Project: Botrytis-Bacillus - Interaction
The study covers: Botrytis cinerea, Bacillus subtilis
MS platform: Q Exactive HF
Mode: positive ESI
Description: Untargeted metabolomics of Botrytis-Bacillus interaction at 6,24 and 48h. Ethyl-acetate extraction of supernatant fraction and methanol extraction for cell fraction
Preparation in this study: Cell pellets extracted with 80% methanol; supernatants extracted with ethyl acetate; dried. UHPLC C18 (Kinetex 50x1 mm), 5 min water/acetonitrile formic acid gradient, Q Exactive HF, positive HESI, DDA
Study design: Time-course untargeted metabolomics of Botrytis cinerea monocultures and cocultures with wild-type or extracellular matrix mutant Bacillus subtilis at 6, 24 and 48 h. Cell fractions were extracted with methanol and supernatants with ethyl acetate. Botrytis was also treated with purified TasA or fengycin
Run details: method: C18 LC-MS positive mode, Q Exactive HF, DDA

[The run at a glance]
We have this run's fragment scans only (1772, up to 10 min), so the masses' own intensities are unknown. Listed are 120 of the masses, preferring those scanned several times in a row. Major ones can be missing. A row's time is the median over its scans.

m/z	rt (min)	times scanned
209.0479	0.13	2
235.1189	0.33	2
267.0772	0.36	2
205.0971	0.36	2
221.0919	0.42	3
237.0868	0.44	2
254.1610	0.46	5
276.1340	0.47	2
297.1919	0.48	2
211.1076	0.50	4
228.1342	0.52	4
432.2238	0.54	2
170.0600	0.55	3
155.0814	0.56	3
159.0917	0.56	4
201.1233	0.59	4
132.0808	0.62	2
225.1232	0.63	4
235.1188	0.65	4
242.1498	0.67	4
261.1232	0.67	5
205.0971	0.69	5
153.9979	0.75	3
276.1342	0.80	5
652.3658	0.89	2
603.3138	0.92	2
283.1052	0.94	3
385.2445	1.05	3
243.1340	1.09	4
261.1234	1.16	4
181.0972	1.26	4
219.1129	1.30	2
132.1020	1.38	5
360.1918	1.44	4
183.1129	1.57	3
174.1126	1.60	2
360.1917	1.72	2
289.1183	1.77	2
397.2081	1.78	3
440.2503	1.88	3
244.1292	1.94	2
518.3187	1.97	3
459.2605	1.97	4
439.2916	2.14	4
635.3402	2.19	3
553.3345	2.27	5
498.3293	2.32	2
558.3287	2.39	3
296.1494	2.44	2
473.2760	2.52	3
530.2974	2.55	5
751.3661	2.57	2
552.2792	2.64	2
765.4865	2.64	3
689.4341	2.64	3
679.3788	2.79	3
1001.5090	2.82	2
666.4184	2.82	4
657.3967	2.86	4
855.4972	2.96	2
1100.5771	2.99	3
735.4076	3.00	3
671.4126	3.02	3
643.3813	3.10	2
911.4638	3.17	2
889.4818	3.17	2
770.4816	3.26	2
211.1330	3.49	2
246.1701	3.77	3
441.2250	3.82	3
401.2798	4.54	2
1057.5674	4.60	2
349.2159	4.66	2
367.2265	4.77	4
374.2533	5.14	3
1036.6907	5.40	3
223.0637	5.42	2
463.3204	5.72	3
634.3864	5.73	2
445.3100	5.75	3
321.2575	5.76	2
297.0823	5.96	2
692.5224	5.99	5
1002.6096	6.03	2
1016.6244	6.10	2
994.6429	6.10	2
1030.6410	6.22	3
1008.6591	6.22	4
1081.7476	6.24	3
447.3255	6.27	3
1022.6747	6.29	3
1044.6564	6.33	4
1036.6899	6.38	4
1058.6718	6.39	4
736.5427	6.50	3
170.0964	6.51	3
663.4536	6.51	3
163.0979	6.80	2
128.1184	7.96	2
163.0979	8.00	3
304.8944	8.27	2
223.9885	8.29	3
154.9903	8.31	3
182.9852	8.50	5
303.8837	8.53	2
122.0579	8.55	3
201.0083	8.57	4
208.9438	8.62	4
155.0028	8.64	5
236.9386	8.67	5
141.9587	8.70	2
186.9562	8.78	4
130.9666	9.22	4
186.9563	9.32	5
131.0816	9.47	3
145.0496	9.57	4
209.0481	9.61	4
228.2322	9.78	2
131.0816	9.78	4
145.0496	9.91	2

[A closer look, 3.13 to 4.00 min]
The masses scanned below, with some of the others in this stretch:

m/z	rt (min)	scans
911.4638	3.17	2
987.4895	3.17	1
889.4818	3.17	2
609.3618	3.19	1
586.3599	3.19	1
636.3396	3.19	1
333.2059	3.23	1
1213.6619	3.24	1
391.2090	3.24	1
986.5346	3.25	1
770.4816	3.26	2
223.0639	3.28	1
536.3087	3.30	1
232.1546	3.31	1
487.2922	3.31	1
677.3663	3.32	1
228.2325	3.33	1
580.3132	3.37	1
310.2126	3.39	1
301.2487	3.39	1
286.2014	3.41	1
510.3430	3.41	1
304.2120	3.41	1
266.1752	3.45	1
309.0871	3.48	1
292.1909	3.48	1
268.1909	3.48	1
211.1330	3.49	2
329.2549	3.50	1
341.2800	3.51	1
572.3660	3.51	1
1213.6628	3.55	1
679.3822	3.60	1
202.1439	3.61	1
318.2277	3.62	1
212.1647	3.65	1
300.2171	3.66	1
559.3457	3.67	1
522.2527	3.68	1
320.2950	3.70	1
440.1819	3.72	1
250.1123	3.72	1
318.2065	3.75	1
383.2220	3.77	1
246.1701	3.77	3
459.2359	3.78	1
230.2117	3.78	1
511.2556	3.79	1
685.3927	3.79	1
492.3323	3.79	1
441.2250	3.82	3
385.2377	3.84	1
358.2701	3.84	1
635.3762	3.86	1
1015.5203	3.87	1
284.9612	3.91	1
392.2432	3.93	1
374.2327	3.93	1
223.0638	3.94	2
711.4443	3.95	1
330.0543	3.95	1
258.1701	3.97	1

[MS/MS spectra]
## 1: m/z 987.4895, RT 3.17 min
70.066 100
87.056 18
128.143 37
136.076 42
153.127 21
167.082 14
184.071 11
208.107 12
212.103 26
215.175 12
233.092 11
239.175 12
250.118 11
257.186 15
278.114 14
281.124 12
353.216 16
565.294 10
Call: Level 3: related to the [M+H]+ ion of Iturin A6, CC(C)CCCCCCCCCCC1CC(=O)NC(CC(=N)O)C(=O)NC(Cc2ccc(O)cc2)C(=O)NC(CC(=N)O)C(=O)NC(CCC(=N)O)C(=O)N2CCCC2C(=O)NC(CC(=N)O)C(=O)NC(CO)C(=O)N1, with -C6H12 (-84.0939 Da). So [M+H]+ of C44H66N12O14. Treat the relationship as a lead only.
Peak formulas, by exact mass: 87.056: C3H7N2O+; 128.143: C8H18N+; 136.076: C8H10NO+; 167.082: C8H11N2O2+; 208.107: C8H12N6O+•; 212.103: C9H14N3O3+; 215.175: C11H23N2O2+; 233.092: C12H13N2O3+; 239.175: C11H21N5O+•; 250.118: C12H16N3O3+; 257.186: C13H25N2O3+; 278.114: C13H16N3O4+

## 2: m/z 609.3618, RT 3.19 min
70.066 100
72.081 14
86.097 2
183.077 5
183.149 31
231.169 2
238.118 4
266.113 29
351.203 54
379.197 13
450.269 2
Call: Ion C29H49N6O8+, likely [M+H]+ of C29H48N6O8; structure open. Estimated probability 0.73.
Peak formulas, by exact mass: 70.066: C4H8N+; 72.081: C4H10N+; 183.077: C8H11N2O3+; 183.149: C10H19N2O+; 266.113: C12H16N3O4+; 379.197: C18H27N4O5+

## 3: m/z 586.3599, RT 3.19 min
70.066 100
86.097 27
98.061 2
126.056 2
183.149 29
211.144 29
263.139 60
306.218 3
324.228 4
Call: Ion C31H48N5O6+, likely [M+H]+ of C31H47N5O6; structure open. Estimated probability 0.98.
Possible structures for C31H47N5O6 [M+H]+ (probability): CC(C)CC(N)C(=O)N1CCCC1C(=O)NC(CC(C)C)C(=O)N1CCCC1C(=O)NC(Cc1ccccc1)C(=O)O, p=0.27; CCC(C)C(NC(=O)C1CCCN1C(=O)C(N)CC(C)C)C(=O)N1CCCC1C(=O)NC(Cc1ccccc1)C(=O)O (in silico), p=0.06; CCC(C)C(N)C(=O)N1CCCC1C(=O)NC(CC(C)C)C(=O)N1CCCC1C(=O)NC(Cc1ccccc1)C(=O)O (in silico), p=0.03; something else, p=0.64
Peak formulas, by exact mass: 70.066: C4H8N+; 86.097: C5H12N+; 183.149: C10H19N2O+; 211.144: C11H19N2O2+; 263.139: C14H19N2O3+; 324.228: C17H30N3O3+

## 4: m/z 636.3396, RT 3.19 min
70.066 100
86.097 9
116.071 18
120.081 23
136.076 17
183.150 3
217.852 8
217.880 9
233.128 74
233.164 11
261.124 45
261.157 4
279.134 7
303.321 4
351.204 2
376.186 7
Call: Ion C34H46N5O7+, likely [M+H]+ of C34H45N5O7; structure open. Estimated probability 1.00.
Possible structures for C34H45N5O7 [M+H]+ (probability): CCC(C)C(NC(=O)C(N)Cc1ccccc1)C(=O)N1CCCC1C(=O)NC(Cc1ccc(O)cc1)C(=O)N1CCCC1C(=O)O (in silico), p=0.07; CC(C)CC(NC(=O)C(N)Cc1ccccc1)C(=O)N1CCCC1C(=O)NC(Cc1ccc(O)cc1)C(=O)N1CCCC1C(=O)O (in silico), p=0.03; something else, p=0.90
Peak formulas, by exact mass: 70.066: C4H8N+; 86.097: C5H12N+; 116.071: C5H10NO2+; 120.081: C8H10N+; 136.076: C8H10NO+; 233.164: C14H21N2O+; 261.124: C14H17N2O3+; 261.157: C10H21N4O4+; 279.134: C14H19N2O4+; 376.186: C19H26N3O5+

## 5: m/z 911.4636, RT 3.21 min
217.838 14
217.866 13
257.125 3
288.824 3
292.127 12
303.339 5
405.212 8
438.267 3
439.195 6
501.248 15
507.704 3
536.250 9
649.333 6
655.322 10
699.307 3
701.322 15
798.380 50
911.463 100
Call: [M+Na]+ of C46H64N8O10; a weak lead is CCC(C)C(NC(=O)C1CCCN1C(=O)CNC(=O)C1CCCN1C(=O)C(Cc1ccccc1)NC(=O)C1CCCN1C(=O)C(Cc1ccc(O)cc1)NC(=O)C(N)C(C)C)C(=O)O or something close to it. Estimated probability 0.54. Likely class: Carboxylic acids and derivatives.
Peak formulas, by exact mass: 292.127: C12H19N3NaO4+; 798.380: C40H53N7NaO9+; 911.463: C46H64N8NaO10+ precursor

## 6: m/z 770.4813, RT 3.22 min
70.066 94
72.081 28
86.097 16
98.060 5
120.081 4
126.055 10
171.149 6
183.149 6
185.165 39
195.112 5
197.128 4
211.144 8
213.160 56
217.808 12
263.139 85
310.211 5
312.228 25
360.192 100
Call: Tentative composition C40H64N7O8+. A better scan would help confirm this. Estimated probability 0.58.
Peak formulas, by exact mass: 70.066: C4H8N+; 72.081: C4H10N+; 86.097: C5H12N+; 98.060: C5H8NO+; 126.055: C6H8NO2+; 171.149: C9H19N2O+; 183.149: C10H19N2O+; 185.165: C10H21N2O+; 195.112: C10H15N2O2+; 211.144: C11H19N2O2+; 213.160: C11H21N2O2+; 263.139: C14H19N2O3+; 360.192: C19H26N3O4+

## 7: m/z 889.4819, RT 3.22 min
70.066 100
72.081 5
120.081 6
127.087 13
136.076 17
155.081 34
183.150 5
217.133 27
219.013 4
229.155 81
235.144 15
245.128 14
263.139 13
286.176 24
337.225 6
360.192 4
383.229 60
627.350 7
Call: Appears at about the same time as scan 5, and the two masses fit one molecule, C46H64N8O10, as [M+Na]+ there and [M+H]+ here. [M+H]+ of C46H64N8O10; a weak lead is CCC(C)C(NC(=O)C1CCCN1C(=O)CNC(=O)C1CCCN1C(=O)C(Cc1ccccc1)NC(=O)C1CCCN1C(=O)C(Cc1ccc(O)cc1)NC(=O)C(N)C(C)C)C(=O)O or something close to it. Estimated probability 0.52. Likely class: Carboxylic acids and derivatives.
Possible structures for C46H64N8O10 [M+H]+ (probability): CCC(C)C(NC(=O)C1CCCN1C(=O)CNC(=O)C1CCCN1C(=O)C(Cc1ccccc1)NC(=O)C1CCCN1C(=O)C(Cc1ccc(O)cc1)NC(=O)C(N)C(C)C)C(=O)O, p=0.23; CCC(C)C(NC(=O)C1CCCN1C(=O)CNC(=O)C1CCCN1C(=O)C(Cc1ccccc1)NC(=O)C1CCCN1C(=O)C(NC(=O)C(N)Cc1ccc(O)cc1)C(C)C)C(=O)O (in silico), p=0.03; something else, p=0.74
Peak formulas, by exact mass: 70.066: C4H8N+; 72.081: C4H10N+; 120.081: C8H10N+; 127.087: C6H11N2O+; 136.076: C8H10NO+; 155.081: C7H11N2O2+; 183.150: C10H19N2O+; 217.133: C13H17N2O+; 219.013: C7H7O8+; 229.155: C11H21N2O3+; 235.144: C13H19N2O2+; 245.128: C14H17N2O2+; 263.139: C14H19N2O3+; 286.176: C13H24N3O4+; 360.192: C19H26N3O4+

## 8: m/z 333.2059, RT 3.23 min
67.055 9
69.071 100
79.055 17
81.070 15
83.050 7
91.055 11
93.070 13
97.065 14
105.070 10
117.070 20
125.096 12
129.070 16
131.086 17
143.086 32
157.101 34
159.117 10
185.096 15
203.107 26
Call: The ion is C20H29O4+. Estimated probability 1.00.
Peak formulas, by exact mass: 67.055: C5H7+; 69.071: C5H9+; 79.055: C6H7+; 81.070: C6H9+; 83.050: C5H7O+; 91.055: C7H7+; 93.070: C7H9+; 97.065: C6H9O+; 105.070: C8H9+; 117.070: C9H9+; 125.096: C8H13O+; 129.070: C10H9+; 131.086: C10H11+; 143.086: C11H11+; 157.101: C12H13+; 159.117: C12H15+; 185.096: C13H13O+; 203.107: C13H15O2+

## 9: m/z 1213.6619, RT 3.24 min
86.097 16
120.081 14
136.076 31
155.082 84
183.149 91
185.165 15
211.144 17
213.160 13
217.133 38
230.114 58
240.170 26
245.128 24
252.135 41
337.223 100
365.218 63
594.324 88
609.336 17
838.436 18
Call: [M+H]+ of C61H88N12O14; a weak lead is CCC(C)C(NC(=O)C1CCCN1C(=O)CNC(=O)C1CCCN1C(=O)C(Cc1ccccc1)NC(=O)C1CCCN1C(=O)C(Cc1ccc(O)cc1)NC(=O)C(NC(=O)C(N)CC(C)C)C(C)C)C(=O)N1CCCC1C(=O)NC(CC(N)=O)C(=O)O or something close to it. Estimated probability 0.52.
Possible structures for C61H88N12O14 [M+H]+ (probability): CCC(C)C(NC(=O)C1CCCN1C(=O)CNC(=O)C1CCCN1C(=O)C(Cc1ccccc1)NC(=O)C1CCCN1C(=O)C(Cc1ccc(O)cc1)NC(=O)C(NC(=O)C(N)CC(C)C)C(C)C)C(=O)N1CCCC1C(=O)NC(CC(N)=O)C(=O)O, p=0.29; something else, p=0.71
Peak formulas, by exact mass: 86.097: C5H12N+; 120.081: C8H10N+; 136.076: C8H10NO+; 155.082: C7H11N2O2+; 183.149: C10H19N2O+; 185.165: C10H21N2O+; 211.144: C11H19N2O2+; 213.160: C11H21N2O2+; 217.133: C13H17N2O+; 230.114: C9H16N3O4+; 240.170: C12H22N3O2+; 245.128: C14H17N2O2+; 252.135: C12H18N3O3+

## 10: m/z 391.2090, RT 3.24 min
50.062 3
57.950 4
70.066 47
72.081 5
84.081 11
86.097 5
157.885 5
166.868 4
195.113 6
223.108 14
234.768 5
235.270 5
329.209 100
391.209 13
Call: Fragments with one fitting formula: 84.081 C5H10N+, 72.081 C4H10N+, 70.066 C4H8N+. Often a marker: 70.066 (proline immonium); isomers are possible.

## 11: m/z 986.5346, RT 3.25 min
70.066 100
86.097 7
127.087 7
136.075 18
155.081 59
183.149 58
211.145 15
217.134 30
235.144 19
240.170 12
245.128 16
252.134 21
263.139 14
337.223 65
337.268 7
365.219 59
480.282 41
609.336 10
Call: [M+H]+ of C51H71N9O11; a weak lead is CCC(C)C(NC(=O)C1CCCN1C(=O)CNC(=O)C1CCCN1C(=O)C(Cc1ccccc1)NC(=O)C1CCCN1C(=O)C(Cc1ccc(O)cc1)NC(=O)C(N)C(C)C)C(=O)N1CCCC1C(=O)O or something close to it. Estimated probability 0.52.
Possible structures for C51H71N9O11 [M+H]+ (probability): CCC(C)C(NC(=O)C1CCCN1C(=O)CNC(=O)C1CCCN1C(=O)C(Cc1ccccc1)NC(=O)C1CCCN1C(=O)C(Cc1ccc(O)cc1)NC(=O)C(N)C(C)C)C(=O)N1CCCC1C(=O)O, p=0.35; something else, p=0.65
Peak formulas, by exact mass: 70.066: C4H8N+; 86.097: C5H12N+; 127.087: C6H11N2O+; 136.075: C8H10NO+; 155.081: C7H11N2O2+; 183.149: C10H19N2O+; 211.145: C11H19N2O2+; 217.134: C13H17N2O+; 235.144: C13H19N2O2+; 240.170: C12H22N3O2+; 245.128: C12H15N5O+•; 252.134: C12H18N3O3+; 263.139: C14H19N2O3+; 337.268: C12H33N8O3+

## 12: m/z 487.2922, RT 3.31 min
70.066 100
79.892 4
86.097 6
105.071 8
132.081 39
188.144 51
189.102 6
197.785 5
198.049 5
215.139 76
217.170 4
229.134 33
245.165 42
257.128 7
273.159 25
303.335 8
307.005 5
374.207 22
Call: Fragments with one fitting formula: 132.081 C9H10N+, 86.097 C5H12N+, 70.066 C4H8N+. Often a marker: 70.066 (proline immonium); isomers are possible.

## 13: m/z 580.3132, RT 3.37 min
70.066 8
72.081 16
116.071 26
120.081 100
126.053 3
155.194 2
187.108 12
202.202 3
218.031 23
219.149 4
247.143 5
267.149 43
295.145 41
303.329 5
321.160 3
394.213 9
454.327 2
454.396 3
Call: [M+H]+ of C31H41N5O6; probably CC(NC(=O)C(NC(=O)C(Cc1ccccc1)NC(=O)C(N)Cc1ccccc1)C(C)C)C(=O)N1CCCC1C(=O)O or a near isomer. Estimated probability 0.74. Likely class: Polypeptides.
Peak formulas, by exact mass: 70.066: C4H8N+; 72.081: C4H10N+; 116.071: C5H10NO2+; 120.081: C8H10N+; 187.108: C8H15N2O3+; 267.149: C17H19N2O+; 295.145: C18H19N2O2+; 394.213: C23H28N3O3+

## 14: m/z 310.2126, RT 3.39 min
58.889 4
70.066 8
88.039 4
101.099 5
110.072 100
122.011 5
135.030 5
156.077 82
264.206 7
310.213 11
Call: Tentatively C10:0 N-Acyl Histidine, CCCCCCCCCC(=O)NC(Cc1cnc[nH]1)C(=O)O (C16H27N3O3, [M+H]+). Estimated probability 0.60. Likely class: Carboxylic acids and derivatives.
Possible structures for C16H27N3O3 [M+H]+ (probability): C10:0 N-Acyl Histidine, CCCCCCCCCC(=O)NC(Cc1cnc[nH]1)C(=O)O, p=0.60; something else, p=0.40
Peak formulas, by exact mass: 70.066: C4H8N+; 88.039: C3H6NO2+; 110.072: C5H8N3+; 156.077: C6H10N3O2+; 310.213: C16H28N3O3+ precursor

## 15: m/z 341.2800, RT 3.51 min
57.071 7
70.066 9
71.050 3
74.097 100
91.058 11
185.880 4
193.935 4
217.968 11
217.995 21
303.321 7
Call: Tentative composition C19H37N2O3+. A better scan would help confirm this. Estimated probability 0.68.
Peak formulas, by exact mass: 57.071: C4H9+; 70.066: C4H8N+; 74.097: C4H12N+

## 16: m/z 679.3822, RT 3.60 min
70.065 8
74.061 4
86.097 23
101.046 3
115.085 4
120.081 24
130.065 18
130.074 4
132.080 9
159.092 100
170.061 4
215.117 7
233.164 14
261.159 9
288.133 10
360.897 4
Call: Tentative composition C36H51N6O7+. Estimated probability 0.90.
Peak formulas, by exact mass: 70.065: C4H8N+; 74.061: C3H8NO+; 86.097: C5H12N+; 120.081: C8H10N+; 130.065: C9H8N+; 132.080: C9H10N+; 159.092: C10H11N2+; 215.117: C13H15N2O+; 233.164: C12H19N5+•

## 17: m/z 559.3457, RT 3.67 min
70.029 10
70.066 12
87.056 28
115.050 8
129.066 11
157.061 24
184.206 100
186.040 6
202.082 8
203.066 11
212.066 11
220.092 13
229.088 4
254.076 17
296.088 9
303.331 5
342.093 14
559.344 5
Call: Fragments with one fitting formula: 157.061 C6H9N2O3+, 129.066 C5H9N2O2+, 115.050 C4H7N2O2+, 87.056 C3H7N2O+, 70.066 C4H8N+.

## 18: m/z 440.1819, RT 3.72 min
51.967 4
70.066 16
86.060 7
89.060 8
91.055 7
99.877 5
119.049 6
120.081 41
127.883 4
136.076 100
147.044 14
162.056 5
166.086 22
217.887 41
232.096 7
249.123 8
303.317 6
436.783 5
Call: Fragments with one fitting formula: 136.076 C8H10NO+, 120.081 C8H10N+, 89.060 C4H9O2+, 86.060 C4H8NO+. Often a marker: 136.076 (tyrosine immonium), 120.081 (phenylalanine immonium); isomers are possible.

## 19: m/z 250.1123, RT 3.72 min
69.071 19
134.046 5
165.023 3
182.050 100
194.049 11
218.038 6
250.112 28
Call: Tentatively N-(3-methylbut-2-enyl)-2-methylsulfanyl-7H-purin-6-amine, CSc1nc(NCC=C(C)C)c2[nH]cnc2n1 (C11H15N5S, [M+H]+). Estimated probability 0.62.
Possible structures for C11H15N5S [M+H]+ (probability): N-(3-methylbut-2-enyl)-2-methylsulfanyl-7H-purin-6-amine, CSc1nc(NCC=C(C)C)c2[nH]cnc2n1, p=0.62; something else, p=0.38
Peak formulas, by exact mass: 69.071: C5H9+; 134.046: C5H4N5+; 182.050: C6H8N5S+ (C5H8 lost); 194.049: C7H8N5S+ (C4H8 lost); 250.112: C11H16N5S+ precursor

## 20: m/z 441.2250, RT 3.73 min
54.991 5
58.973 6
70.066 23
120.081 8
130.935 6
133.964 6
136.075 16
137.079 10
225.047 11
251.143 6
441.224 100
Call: Fragments with one fitting formula: 120.081 C8H10N+, 70.066 C4H8N+. Often a marker: 120.081 (phenylalanine immonium), 70.066 (proline immonium); isomers are possible.

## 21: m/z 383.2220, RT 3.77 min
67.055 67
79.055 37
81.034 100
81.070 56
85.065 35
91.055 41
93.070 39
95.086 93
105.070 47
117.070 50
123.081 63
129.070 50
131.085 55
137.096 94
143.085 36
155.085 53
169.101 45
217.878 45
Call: Fragments with one fitting formula: 169.101 C13H13+, 155.085 C12H11+, 137.096 C9H13O+, 131.085 C10H11+, 129.070 C10H9+, 123.081 C8H11O+, 117.070 C9H9+, 105.070 C8H9+, 95.086 C7H11+, 93.070 C7H9+, 91.055 C7H7+, 85.065 C5H9O+, 81.070 C6H9+, 81.034 C5H5O+, 79.055 C6H7+, 67.055 C5H7+. Often a marker: 91.055 (benzyl or tropylium); isomers are possible.

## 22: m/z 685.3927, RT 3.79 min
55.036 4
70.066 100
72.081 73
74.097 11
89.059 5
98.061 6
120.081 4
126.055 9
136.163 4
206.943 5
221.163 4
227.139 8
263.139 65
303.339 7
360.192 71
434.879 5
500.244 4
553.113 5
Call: Fragments with one fitting formula: 126.055 C6H8NO2+, 98.061 C5H8NO+, 74.097 C4H12N+, 72.081 C4H10N+, 70.066 C4H8N+. Often a marker: 70.066 (proline immonium); isomers are possible.

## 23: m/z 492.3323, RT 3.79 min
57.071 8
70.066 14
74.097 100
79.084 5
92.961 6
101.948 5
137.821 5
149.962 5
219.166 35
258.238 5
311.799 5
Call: Fragments with one fitting formula: 74.097 C4H12N+, 70.066 C4H8N+, 57.071 C4H9+.

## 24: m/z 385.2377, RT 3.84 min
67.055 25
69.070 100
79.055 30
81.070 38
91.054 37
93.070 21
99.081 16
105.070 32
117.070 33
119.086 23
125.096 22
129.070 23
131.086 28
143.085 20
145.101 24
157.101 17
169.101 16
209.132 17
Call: Fragments with one fitting formula: 157.101 C12H13+, 145.101 C11H13+, 143.085 C11H11+, 131.086 C10H11+, 129.070 C10H9+, 125.096 C8H13O+, 119.086 C9H11+, 117.070 C9H9+, 105.070 C8H9+, 99.081 C6H11O+, 93.070 C7H9+, 91.054 C7H7+, 81.070 C6H9+, 79.055 C6H7+, 69.070 C5H9+. Often a marker: 91.054 (benzyl or tropylium); isomers are possible.

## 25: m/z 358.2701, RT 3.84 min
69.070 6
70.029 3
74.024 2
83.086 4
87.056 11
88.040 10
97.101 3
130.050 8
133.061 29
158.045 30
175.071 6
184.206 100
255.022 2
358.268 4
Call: Fragments with one fitting formula: 130.050 C5H8NO3+, 88.040 C3H6NO2+, 87.056 C3H7N2O+, 69.070 C5H9+.

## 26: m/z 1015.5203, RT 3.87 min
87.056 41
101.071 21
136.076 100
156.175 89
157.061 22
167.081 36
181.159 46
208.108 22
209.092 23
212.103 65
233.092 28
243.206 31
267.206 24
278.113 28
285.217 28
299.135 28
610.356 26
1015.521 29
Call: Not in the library, but it fragments like Iturin A6 (CC(C)CCCCCCCCCCC1CC(=O)NC(CC(=N)O)C(=O)NC(Cc2ccc(O)cc2)C(=O)NC(CC(=N)O)C(=O)NC(CCC(=N)O)C(=O)N2CCCC2C(=O)NC(CC(=N)O)C(=O)NC(CO)C(=O)N1) offset by -56.0626 = -C4H8. Likely C46H70N12O14, observed as [M+H]+. Reads as C4H8 fewer (shorter chain). The scaffold is a hypothesis.
Peak formulas, by exact mass: 87.056: C3H7N2O+; 101.071: C4H9N2O+; 136.076: C8H10NO+; 156.175: C10H22N+; 157.061: C6H9N2O3+; 167.081: C8H11N2O2+; 208.108: C10H14N3O2+; 209.092: C10H13N2O3+; 212.103: C9H14N3O3+; 243.206: C13H27N2O2+; 267.206: C15H27N2O2+; 278.113: C13H16N3O4+; 285.217: C15H29N2O3+; 1015.521: C46H71N12O14+ precursor

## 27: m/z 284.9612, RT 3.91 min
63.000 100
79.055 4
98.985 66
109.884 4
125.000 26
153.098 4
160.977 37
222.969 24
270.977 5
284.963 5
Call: Tris(2-chloroethyl) phosphate, C6H12Cl3O4P, [M+H]+, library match (level 2). SMILES O=P(OCCCl)(OCCCl)OCCCl. Belongs to Organic acids and derivatives / Organic phosphoric acids and derivatives.

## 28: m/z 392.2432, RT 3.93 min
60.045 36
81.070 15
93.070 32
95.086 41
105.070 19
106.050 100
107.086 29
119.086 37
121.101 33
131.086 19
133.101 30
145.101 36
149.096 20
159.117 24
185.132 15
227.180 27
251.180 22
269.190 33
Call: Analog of FA 20:5 amide of serine; mass difference +1.9793, +O -CH2. That gives C22H33NO5 ([M+H]+). The scaffold is a hypothesis.
Peak formulas, by exact mass: 60.045: C2H6NO+; 81.070: C6H9+; 93.070: C7H9+; 95.086: C7H11+; 105.070: C8H9+; 106.050: C3H8NO3+; 107.086: C8H11+; 119.086: C9H11+; 121.101: C9H13+; 131.086: C10H11+; 133.101: C10H13+; 145.101: C11H13+; 149.096: C10H13O+; 159.117: C12H15+; 185.132: C14H17+; 269.190: C19H25O+

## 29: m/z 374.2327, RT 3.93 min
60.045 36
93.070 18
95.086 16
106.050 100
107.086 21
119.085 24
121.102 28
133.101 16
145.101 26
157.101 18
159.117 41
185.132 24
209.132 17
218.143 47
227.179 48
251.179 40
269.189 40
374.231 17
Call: Appears at about the same time as scan 28, and the two masses fit one molecule, C22H33NO5, as [M+H]+ there and [M+H-H2O]+ here. That would make the ion C22H32NO4+.
Peak formulas, by exact mass: 60.045: C2H6NO+; 93.070: C7H9+; 95.086: C7H11+; 106.050: C3H8NO3+; 107.086: C8H11+; 119.085: C9H11+; 121.102: C9H13+; 133.101: C10H13+; 145.101: C11H13+; 157.101: C12H13+; 159.117: C12H15+; 185.132: C14H17+; 209.132: C16H17+; 227.179: C17H23+; 251.179: C19H23+; 374.231: C22H32NO4+ precursor

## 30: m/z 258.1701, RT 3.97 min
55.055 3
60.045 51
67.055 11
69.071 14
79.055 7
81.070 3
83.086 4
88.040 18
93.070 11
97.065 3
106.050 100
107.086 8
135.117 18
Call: The ion is C13H24NO4+. Estimated probability 1.00.
Peak formulas, by exact mass: 60.045: C2H6NO+; 67.055: C5H7+; 69.071: C5H9+; 79.055: C6H7+; 83.086: C6H11+; 88.040: C3H6NO2+; 93.070: C7H9+; 106.050: C3H8NO3+; 107.086: C8H11+; 135.117: C10H15+

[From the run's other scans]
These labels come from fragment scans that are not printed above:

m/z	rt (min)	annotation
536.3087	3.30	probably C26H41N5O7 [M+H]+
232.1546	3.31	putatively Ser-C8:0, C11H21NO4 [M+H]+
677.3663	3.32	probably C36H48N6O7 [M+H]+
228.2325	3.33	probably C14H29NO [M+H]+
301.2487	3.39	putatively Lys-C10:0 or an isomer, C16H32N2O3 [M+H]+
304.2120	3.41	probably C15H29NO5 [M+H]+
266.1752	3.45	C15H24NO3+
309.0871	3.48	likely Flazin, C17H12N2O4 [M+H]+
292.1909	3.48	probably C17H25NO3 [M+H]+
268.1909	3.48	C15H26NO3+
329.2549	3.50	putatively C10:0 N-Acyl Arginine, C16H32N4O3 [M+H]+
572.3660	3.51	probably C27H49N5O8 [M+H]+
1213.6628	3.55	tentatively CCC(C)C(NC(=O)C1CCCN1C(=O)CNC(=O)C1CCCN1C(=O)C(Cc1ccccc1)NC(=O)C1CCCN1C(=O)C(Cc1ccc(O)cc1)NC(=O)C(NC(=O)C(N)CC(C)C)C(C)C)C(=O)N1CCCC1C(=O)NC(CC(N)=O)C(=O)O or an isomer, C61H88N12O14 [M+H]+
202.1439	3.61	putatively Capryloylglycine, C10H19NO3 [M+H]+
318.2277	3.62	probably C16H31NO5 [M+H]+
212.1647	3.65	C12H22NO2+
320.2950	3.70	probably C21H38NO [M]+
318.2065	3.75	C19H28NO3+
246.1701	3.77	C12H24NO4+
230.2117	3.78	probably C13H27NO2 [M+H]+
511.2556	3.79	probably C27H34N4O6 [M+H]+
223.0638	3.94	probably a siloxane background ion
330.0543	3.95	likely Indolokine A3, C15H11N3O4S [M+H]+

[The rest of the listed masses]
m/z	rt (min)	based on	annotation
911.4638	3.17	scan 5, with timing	probably [M+Na]+ of the molecule that gives 889.4818 (C46H64N8O10)
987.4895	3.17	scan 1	probably C44H66N12O14 [M+H]+
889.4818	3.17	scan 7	tentatively CCC(C)C(NC(=O)C1CCCN1C(=O)CNC(=O)C1CCCN1C(=O)C(Cc1ccccc1)NC(=O)C1CCCN1C(=O)C(Cc1ccc(O)cc1)NC(=O)C(N)C(C)C)C(=O)O or an isomer, C46H64N8O10 [M+H]+
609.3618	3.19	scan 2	probably C29H48N6O8 [M+H]+
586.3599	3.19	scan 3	probably C31H47N5O6 [M+H]+
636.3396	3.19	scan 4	probably C34H45N5O7 [M+H]+
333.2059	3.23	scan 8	C20H29O4+
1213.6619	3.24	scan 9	tentatively CCC(C)C(NC(=O)C1CCCN1C(=O)CNC(=O)C1CCCN1C(=O)C(Cc1ccccc1)NC(=O)C1CCCN1C(=O)C(Cc1ccc(O)cc1)NC(=O)C(NC(=O)C(N)CC(C)C)C(C)C)C(=O)N1CCCC1C(=O)NC(CC(N)=O)C(=O)O or an isomer, C61H88N12O14 [M+H]+
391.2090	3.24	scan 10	not assigned
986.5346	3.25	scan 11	tentatively CCC(C)C(NC(=O)C1CCCN1C(=O)CNC(=O)C1CCCN1C(=O)C(Cc1ccccc1)NC(=O)C1CCCN1C(=O)C(Cc1ccc(O)cc1)NC(=O)C(N)C(C)C)C(=O)N1CCCC1C(=O)O or an isomer, C51H71N9O11 [M+H]+
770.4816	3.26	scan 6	tentatively C40H64N7O8+
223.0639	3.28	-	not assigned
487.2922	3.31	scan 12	not assigned
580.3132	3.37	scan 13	likely CC(NC(=O)C(NC(=O)C(Cc1ccccc1)NC(=O)C(N)Cc1ccccc1)C(C)C)C(=O)N1CCCC1C(=O)O or an isomer, C31H41N5O6 [M+H]+
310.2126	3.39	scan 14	tentatively C10:0 N-Acyl Histidine, C16H27N3O3 [M+H]+
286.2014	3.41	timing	probably [M+H-H2O]+ of the molecule that gives 304.2120 (C15H29NO5)
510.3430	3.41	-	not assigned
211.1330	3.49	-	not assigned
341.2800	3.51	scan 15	tentatively C19H37N2O3+
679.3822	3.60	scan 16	tentatively C36H51N6O7+
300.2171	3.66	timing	probably [M+H-H2O]+ of the molecule that gives 318.2277 (C16H31NO5)
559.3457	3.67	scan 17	not assigned
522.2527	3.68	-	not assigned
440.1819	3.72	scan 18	not assigned
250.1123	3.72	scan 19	tentatively N-(3-methylbut-2-enyl)-2-methylsulfanyl-7H-purin-6-amine, C11H15N5S [M+H]+
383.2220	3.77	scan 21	not assigned
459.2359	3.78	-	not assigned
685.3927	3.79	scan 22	not assigned
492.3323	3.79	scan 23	not assigned
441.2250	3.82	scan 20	not assigned
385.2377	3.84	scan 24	not assigned
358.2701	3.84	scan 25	not assigned
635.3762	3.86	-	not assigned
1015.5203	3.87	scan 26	probably C46H70N12O14 [M+H]+
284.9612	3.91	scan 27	putatively Tris(2-chloroethyl) phosphate, C6H12Cl3O4P [M+H]+, usually a lab contaminant
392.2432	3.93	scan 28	probably C22H33NO5 [M+H]+
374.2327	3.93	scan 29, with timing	probably [M+H-H2O]+ of the molecule that gives 392.2432 (C22H33NO5)
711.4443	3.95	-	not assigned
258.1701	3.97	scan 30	C13H24NO4+

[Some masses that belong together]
- At 3.17 min, 2 masses probably come from one molecule, tentatively CCC(C)C(NC(=O)C1CCCN1C(=O)CNC(=O)C1CCCN1C(=O)C(Cc1ccccc1)NC(=O)C1CCCN1C(=O)C(Cc1ccc(O)cc1)NC(=O)C(N)C(C)C)C(=O)O or an isomer (C46H64N8O10): 889.4818 [M+H]+ and 911.4638 [M+Na]+.
- At 3.41 min, 2 masses probably come from one molecule, C15H29NO5: 304.2120 [M+H]+ and 286.2014 [M+H-H2O]+.
- At 3.62 min, 2 masses probably come from one molecule, C16H31NO5: 318.2277 [M+H]+ and 300.2171 [M+H-H2O]+.
- At 3.93 min, 2 masses probably come from one molecule, C22H33NO5: 392.2432 [M+H]+ and 374.2327 [M+H-H2O]+.